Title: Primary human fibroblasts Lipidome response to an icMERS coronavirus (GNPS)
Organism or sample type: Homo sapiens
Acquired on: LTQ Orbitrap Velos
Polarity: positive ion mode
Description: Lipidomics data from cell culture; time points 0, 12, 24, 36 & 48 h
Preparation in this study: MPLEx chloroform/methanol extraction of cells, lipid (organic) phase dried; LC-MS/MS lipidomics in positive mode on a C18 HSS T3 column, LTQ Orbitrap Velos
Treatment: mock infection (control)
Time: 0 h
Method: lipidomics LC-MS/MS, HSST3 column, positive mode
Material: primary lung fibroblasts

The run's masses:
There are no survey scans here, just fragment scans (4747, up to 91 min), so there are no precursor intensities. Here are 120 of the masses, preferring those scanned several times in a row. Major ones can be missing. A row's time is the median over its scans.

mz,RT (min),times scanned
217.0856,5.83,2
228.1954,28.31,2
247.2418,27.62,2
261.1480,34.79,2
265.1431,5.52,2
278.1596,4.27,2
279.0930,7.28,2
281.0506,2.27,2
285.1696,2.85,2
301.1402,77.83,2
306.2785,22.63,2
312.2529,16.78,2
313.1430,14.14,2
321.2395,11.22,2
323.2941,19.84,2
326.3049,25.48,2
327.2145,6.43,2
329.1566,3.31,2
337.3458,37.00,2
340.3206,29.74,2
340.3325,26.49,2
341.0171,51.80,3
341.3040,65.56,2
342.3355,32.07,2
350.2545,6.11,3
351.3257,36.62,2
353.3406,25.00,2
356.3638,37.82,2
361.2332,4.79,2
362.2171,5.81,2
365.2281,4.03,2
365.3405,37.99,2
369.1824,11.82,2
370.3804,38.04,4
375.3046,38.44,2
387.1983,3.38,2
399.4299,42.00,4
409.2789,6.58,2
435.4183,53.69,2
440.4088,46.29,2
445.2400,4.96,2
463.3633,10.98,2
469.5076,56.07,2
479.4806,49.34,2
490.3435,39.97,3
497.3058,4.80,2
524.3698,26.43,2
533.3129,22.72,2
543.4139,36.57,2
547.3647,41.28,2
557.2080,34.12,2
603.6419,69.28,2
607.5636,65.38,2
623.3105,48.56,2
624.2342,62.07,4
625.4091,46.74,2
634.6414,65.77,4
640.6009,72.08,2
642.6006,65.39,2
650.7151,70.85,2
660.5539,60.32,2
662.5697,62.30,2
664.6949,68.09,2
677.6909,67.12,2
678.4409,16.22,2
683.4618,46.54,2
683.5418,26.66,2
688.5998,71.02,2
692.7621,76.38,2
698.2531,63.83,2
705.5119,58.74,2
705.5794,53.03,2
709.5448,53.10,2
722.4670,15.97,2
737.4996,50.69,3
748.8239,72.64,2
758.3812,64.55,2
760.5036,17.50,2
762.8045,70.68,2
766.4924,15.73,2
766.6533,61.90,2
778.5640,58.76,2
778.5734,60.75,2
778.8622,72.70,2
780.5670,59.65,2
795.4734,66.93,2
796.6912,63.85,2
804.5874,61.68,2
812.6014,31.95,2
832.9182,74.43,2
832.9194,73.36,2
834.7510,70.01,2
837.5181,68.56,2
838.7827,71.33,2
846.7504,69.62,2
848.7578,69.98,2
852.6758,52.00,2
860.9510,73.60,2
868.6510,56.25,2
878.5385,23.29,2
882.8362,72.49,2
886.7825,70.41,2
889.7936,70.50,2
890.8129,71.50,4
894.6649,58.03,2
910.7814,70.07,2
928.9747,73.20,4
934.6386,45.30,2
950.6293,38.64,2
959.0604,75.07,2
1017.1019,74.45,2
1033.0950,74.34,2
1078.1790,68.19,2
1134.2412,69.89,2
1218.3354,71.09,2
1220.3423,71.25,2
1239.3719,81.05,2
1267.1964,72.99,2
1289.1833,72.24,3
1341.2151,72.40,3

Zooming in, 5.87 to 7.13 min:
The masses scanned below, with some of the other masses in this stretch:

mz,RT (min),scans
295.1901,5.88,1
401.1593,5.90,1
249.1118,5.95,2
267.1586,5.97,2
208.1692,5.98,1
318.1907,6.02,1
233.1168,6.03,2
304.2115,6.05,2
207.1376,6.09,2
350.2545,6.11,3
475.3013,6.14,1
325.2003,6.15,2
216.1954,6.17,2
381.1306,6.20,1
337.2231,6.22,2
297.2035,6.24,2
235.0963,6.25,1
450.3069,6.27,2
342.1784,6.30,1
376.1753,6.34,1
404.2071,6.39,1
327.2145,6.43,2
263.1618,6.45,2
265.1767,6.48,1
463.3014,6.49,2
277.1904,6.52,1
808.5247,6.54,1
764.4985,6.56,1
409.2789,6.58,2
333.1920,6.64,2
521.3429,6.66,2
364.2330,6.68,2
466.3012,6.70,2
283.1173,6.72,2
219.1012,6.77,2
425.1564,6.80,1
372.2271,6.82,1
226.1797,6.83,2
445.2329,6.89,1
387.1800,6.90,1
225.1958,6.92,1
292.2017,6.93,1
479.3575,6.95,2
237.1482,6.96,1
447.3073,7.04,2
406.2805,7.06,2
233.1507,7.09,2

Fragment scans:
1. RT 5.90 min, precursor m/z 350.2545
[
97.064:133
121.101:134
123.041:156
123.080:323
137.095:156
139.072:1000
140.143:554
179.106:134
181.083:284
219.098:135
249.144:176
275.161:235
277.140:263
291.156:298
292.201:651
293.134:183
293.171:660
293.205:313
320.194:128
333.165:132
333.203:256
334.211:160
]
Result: By mass alone: 140.143 C9H18N+, 121.101 C9H13+.

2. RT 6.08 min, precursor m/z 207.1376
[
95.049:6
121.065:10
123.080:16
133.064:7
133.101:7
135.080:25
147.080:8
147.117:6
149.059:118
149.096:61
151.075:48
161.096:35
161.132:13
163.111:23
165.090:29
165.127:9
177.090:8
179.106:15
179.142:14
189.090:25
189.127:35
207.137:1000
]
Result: The ion is C13H19O2+. Estimated probability 1.00.
Assigned peaks:
- 207.137 precursor
- 189.127 C13H17O+ loss of H2O
- 179.142 C12H19O+ loss of CO
- 179.106 C11H15O2+ loss of C2H4
- 177.090 C11H13O2+ loss of C2H6
- 165.127 C11H17O+ loss of C2H2O
- 165.090 C10H13O2+ loss of C3H6
- 163.111 C11H15O+ loss of C2H4O
- 161.132 C12H17+ loss of CH2O2
- 161.096 C11H13O+ loss of C2H6O
- 151.075 C9H11O2+ loss of C4H8
- 149.096 C10H13O+ loss of C3H6O
- 149.059 C9H9O2+ loss of C4H10
- 147.117 C11H15+ loss of C2H4O2
- 147.080 C10H11O+ loss of C3H8O
- 135.080 C9H11O+ loss of C4H8O
- 133.101 C10H13+ loss of C3H6O2
- 133.064 C9H9O+ loss of C4H10O
- 123.080 C8H11O+ loss of C5H8O
- 121.065 C8H9O+ loss of C5H10O
- 95.049 C6H7O+ loss of C7H12O

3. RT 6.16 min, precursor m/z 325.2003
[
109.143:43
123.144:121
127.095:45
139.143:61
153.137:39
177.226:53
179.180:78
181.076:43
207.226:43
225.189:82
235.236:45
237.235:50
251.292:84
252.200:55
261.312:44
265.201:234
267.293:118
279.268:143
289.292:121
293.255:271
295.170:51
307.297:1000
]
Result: The ion is C18H29O5+. A better scan would help confirm this. Some main peaks are unassigned, so the spectrum may be mixed.

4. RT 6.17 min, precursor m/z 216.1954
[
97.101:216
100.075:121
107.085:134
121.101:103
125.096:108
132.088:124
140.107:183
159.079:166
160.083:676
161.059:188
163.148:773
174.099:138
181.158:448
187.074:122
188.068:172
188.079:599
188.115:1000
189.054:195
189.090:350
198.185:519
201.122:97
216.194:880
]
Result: The ion is C12H26NO2+.

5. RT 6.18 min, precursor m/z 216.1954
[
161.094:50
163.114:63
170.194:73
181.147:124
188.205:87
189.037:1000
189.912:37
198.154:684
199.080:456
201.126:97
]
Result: Ion formula probably C12H26NO2+. Some main peaks are unassigned, so the spectrum may be mixed.

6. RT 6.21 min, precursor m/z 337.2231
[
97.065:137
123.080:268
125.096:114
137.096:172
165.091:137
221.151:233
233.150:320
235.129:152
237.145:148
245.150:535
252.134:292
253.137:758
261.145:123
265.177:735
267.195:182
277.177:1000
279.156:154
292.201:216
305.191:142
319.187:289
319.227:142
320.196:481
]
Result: Mass differences fit NH3 to 320.196, CH3NO to 292.201.

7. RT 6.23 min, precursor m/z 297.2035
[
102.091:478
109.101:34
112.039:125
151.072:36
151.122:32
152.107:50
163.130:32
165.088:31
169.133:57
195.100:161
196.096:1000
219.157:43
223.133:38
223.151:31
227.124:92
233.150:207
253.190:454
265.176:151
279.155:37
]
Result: Mass differences fit CH4O to 265.176.

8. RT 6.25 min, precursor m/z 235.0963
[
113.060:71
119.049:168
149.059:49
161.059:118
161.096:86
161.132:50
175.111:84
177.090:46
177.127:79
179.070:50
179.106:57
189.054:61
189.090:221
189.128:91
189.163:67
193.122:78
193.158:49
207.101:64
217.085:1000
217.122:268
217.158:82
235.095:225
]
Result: Ion C13H15O4+, likely [M+H]+ of C13H14O4; structure open. Estimated probability 0.95.
Assigned peaks:
- 235.095 precursor
- 217.085 C13H13O3+ loss of H2O
- 207.101 C12H15O3+ loss of CO
- 189.090 C12H13O2+ loss of CH2O2
- 189.054 C11H9O3+ loss of C2H6O
- 179.106 C11H15O2+ loss of C2O2
- 179.070 C10H11O3+ loss of C3H4O
- 177.090 C11H13O2+ loss of C2H2O2
- 161.096 C11H13O+ loss of C2H2O3
- 161.059 C10H9O2+ loss of C3H6O2
- 149.059 C9H9O2+ loss of C4H6O2
- 119.049 C8H7O+ loss of C5H8O3
- 113.060 C6H9O2+ loss of C7H6O2

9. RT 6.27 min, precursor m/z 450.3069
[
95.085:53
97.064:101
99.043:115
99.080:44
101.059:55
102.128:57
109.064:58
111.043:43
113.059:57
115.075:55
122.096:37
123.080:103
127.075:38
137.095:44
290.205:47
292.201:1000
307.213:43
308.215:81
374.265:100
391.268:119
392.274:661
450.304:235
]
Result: By mass alone: 102.128 C6H16N+, 95.085 C7H11+.

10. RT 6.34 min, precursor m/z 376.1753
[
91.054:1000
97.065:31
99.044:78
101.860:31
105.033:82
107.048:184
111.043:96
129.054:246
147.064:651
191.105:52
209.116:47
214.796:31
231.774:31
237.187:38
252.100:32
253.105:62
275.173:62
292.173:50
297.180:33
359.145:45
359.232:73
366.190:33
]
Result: Ion C20H26NO6+, likely [M+NH4]+ of C20H22O6; structure open. Estimated probability 0.82.
Assigned peaks:
- 253.105 C13H17O5+ loss of C7H9NO
- 209.116 C12H17O3+ loss of C8H9NO3
- 191.105 C12H15O2+ loss of C8H11NO4
- 147.064 C6H11O4+
- 129.054 C6H9O3+
- 111.043 C6H7O2+
- 107.048 C7H7O+
- 105.033 C7H5O+
- 99.044 C5H7O2+
- 91.054 C7H7+
Candidates for C20H22O6 [M+NH4]+, with the chance of each:
- 0.13 OCC(O)C1OC(c2ccccc2)OC2COC(c3ccccc3)OC21
- 0.08 OC1COC(c2ccccc2)OC1C(O)C1COC(c2ccccc2)O1
- 0.08 OCC1OC(c2ccccc2)OC2C(CO)OC(c3ccccc3)OC12
- 0.07 OC(C1COC(c2ccccc2)O1)C(O)C1COC(c2ccccc2)O1
- 0.05 OC1COC(c2ccccc2)OC(C2COC(c3ccccc3)O2)C1O
- 0.59 something else

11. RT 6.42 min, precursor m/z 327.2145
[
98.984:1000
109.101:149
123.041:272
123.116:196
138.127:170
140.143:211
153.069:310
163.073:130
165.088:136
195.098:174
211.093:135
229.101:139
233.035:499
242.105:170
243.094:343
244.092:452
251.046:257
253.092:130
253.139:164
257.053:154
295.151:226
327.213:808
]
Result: By mass alone: 140.143 C9H18N+, 138.127 C9H16N+, 123.116 C9H15+, 109.101 C8H13+.

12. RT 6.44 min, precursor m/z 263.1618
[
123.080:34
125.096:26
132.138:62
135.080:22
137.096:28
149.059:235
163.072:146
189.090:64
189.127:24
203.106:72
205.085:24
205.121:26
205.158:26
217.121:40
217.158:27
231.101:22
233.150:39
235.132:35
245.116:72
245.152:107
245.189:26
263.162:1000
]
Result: Ion formula probably C16H23O3+. Estimated probability 0.74.
Assigned peaks:
- 263.162 precursor
- 245.152 C16H21O2+ loss of H2O
- 235.132 C14H19O3+ loss of C2H4
- 217.158 C15H21O+ loss of CH2O2
- 217.121 C14H17O2+ loss of C2H6O
- 205.158 C14H21O+ loss of C2H2O2
- 205.121 C13H17O2+ loss of C3H6O
- 205.085 C12H13O3+ loss of C4H10
- 203.106 C13H15O2+ loss of C3H8O
- 189.127 C13H17O+ loss of C3H6O2
- 189.090 C12H13O2+ loss of C4H10O
- 149.059 C9H9O2+ loss of C7H14O
- 137.096 C9H13O+ loss of C7H10O2
- 135.080 C9H11O+ loss of C7H12O2
- 125.096 C8H13O+ loss of C8H10O2
- 123.080 C8H11O+ loss of C8H12O2

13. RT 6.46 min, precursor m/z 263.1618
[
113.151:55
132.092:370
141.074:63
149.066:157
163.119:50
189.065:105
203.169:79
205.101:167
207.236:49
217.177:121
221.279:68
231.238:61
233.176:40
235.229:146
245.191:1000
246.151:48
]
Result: Ion formula probably C16H23O3+. A better scan would help confirm this. Some main peaks are unassigned, so the spectrum may be mixed.

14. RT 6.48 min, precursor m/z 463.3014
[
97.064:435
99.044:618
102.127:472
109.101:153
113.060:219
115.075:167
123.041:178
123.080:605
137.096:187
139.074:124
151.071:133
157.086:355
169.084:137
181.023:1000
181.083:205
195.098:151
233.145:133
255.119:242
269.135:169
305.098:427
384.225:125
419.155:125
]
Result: By mass alone: 137.096 C9H13O+, 109.101 C8H13+, 102.127 C6H16N+.

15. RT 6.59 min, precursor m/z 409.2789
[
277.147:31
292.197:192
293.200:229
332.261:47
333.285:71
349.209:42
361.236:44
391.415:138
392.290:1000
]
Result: Ion formula probably C21H37N4O4+. Another ion of the same compound would help confirm this. Some main peaks are unassigned, so the spectrum may be mixed.

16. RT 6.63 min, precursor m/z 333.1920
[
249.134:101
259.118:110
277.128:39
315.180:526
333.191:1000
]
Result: Ion C17H25N4O3+, likely [M+H]+ of C17H24N4O3; structure open. Estimated probability 0.99.
Assigned peaks:
- 333.191 precursor
- 315.180 C17H23N4O2+ loss of H2O
- 277.128 C13H17N4O3+ loss of C4H8
- 259.118 C13H15N4O2+ loss of C4H10O
- 249.134 C12H17N4O2+ loss of C5H8O
Candidates for C17H24N4O3 [M+H]+, with the chance of each:
- 0.13 CN(C)c1cc2c(cc1NC(=O)C(C)(C)C)n(C)c(=O)c(=O)n2C
- 0.07 CC(C)c1cnc2c(c1NC(=O)C(C)(C)C)c(=O)n(C)c(=O)n2C
- 0.05 CCCc1cnc2c(c1NC(=O)C(C)(C)C)c(=O)n(C)c(=O)n2C
- 0.75 something else

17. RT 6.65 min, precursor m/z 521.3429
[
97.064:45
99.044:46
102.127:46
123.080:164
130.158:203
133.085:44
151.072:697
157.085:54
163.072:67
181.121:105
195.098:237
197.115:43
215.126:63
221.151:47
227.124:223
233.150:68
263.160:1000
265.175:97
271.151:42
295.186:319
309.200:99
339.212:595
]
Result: By mass alone: 130.158 C8H20N+. Formula candidates: C25H49N2O9+ 0.16.

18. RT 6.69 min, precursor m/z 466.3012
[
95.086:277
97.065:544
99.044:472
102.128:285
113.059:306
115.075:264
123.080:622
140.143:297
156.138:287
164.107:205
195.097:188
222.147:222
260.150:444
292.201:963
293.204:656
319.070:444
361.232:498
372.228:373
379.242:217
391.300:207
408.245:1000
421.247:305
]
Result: By mass alone: 140.143 C9H18N+, 102.128 C6H16N+, 95.086 C7H11+.

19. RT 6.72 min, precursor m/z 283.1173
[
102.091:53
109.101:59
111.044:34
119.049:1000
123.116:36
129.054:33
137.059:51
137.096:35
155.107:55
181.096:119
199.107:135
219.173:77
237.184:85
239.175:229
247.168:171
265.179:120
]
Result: Ion C14H19O6+, likely [M+H]+ of C14H18O6; structure open. Estimated probability 0.80.
Assigned peaks:
- 155.107 C9H15O2+ loss of C5H4O4
- 137.059 C8H9O2+ loss of C6H10O4
- 119.049 C8H7O+ loss of C6H12O5
- 109.101 C8H13+ loss of C6H6O6

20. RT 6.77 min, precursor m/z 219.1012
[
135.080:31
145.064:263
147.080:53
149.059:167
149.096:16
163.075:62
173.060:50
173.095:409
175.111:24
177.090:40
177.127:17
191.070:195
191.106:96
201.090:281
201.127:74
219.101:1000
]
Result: The ion is C13H15O3+. Estimated probability 1.00.
Assigned peaks:
- 219.101 precursor
- 201.090 C13H13O2+ loss of H2O
- 191.106 C12H15O2+ loss of CO
- 191.070 C11H11O3+ loss of C2H4
- 177.090 C11H13O2+ loss of C2H2O
- 175.111 C12H15O+ loss of CO2
- 173.095 C12H13O+ loss of CH2O2
- 173.060 C11H9O2+ loss of C2H6O
- 163.075 C10H11O2+ loss of C3H4O
- 149.059 C9H9O2+ loss of C4H6O
- 147.080 C10H11O+ loss of C3H4O2
- 145.064 C10H9O+ loss of C3H6O2
- 135.080 C9H11O+ loss of C4H4O2

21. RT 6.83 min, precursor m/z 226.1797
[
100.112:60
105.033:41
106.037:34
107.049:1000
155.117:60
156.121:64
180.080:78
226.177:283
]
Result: The ion is C13H24NO2+. Estimated probability 0.94.
Assigned peaks:
- 107.049 C7H7O+
- 105.033 C7H5O+
- 100.112 C6H14N+ loss of C7H10O2

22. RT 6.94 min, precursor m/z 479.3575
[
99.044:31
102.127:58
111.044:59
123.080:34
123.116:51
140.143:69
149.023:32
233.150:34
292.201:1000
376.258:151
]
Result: By mass alone: 140.143 C9H18N+, 123.116 C9H15+, 102.127 C6H16N+. Formula candidates: C26H47N4O4+ 0.10.

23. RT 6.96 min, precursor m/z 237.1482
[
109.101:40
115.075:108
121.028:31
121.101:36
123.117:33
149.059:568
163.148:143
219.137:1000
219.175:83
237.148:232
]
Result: The ion is C14H21O3+. Estimated probability 1.00. Class: Organooxygen compounds.
Assigned peaks:
- 237.148 precursor
- 219.137 C14H19O2+ loss of H2O
- 163.148 C12H19+ loss of C2H2O3
- 149.059 C9H9O2+ loss of C5H12O
- 115.075 C6H11O2+ loss of C8H10O
- 109.101 C8H13+ loss of C6H8O3

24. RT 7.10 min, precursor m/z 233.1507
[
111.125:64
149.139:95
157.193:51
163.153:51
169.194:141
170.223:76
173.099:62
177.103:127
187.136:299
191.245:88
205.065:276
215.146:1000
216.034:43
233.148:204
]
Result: Not annotated.

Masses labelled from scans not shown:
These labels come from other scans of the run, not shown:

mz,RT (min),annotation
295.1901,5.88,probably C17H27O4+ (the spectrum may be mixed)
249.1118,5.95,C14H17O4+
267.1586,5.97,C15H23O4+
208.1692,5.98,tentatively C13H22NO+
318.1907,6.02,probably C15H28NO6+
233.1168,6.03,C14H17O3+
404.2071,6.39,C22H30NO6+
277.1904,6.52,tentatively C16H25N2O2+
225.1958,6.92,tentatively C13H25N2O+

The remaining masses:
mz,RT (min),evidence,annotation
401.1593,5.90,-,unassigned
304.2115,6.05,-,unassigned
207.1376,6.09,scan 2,C13H19O2+
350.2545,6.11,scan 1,unassigned
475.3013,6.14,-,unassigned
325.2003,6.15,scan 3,probably C18H29O5+ (the spectrum may be mixed)
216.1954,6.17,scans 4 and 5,probably C12H26NO2+
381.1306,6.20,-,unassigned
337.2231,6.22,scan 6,unassigned
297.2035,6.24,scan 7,unassigned
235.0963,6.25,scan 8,probably C13H14O4 [M+H]+
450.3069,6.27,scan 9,unassigned
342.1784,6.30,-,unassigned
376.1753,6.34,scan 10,probably C20H22O6 [M+NH4]+
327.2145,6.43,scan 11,unassigned
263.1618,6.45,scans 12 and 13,tentatively C16H23O3+
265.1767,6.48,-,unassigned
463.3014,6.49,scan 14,unassigned
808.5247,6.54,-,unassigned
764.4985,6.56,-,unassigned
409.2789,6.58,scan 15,tentatively C21H37N4O4+ (the spectrum may be mixed)
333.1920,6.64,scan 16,probably C17H24N4O3 [M+H]+
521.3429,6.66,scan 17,unassigned
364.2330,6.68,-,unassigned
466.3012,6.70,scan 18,unassigned
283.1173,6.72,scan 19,probably C14H18O6 [M+H]+
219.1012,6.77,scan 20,C13H15O3+
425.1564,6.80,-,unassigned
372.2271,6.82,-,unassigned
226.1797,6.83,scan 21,C13H24NO2+
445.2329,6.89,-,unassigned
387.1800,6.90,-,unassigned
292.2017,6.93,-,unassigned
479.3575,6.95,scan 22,unassigned
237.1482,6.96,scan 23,C14H21O3+
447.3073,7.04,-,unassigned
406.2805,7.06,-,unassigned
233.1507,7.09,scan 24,unassigned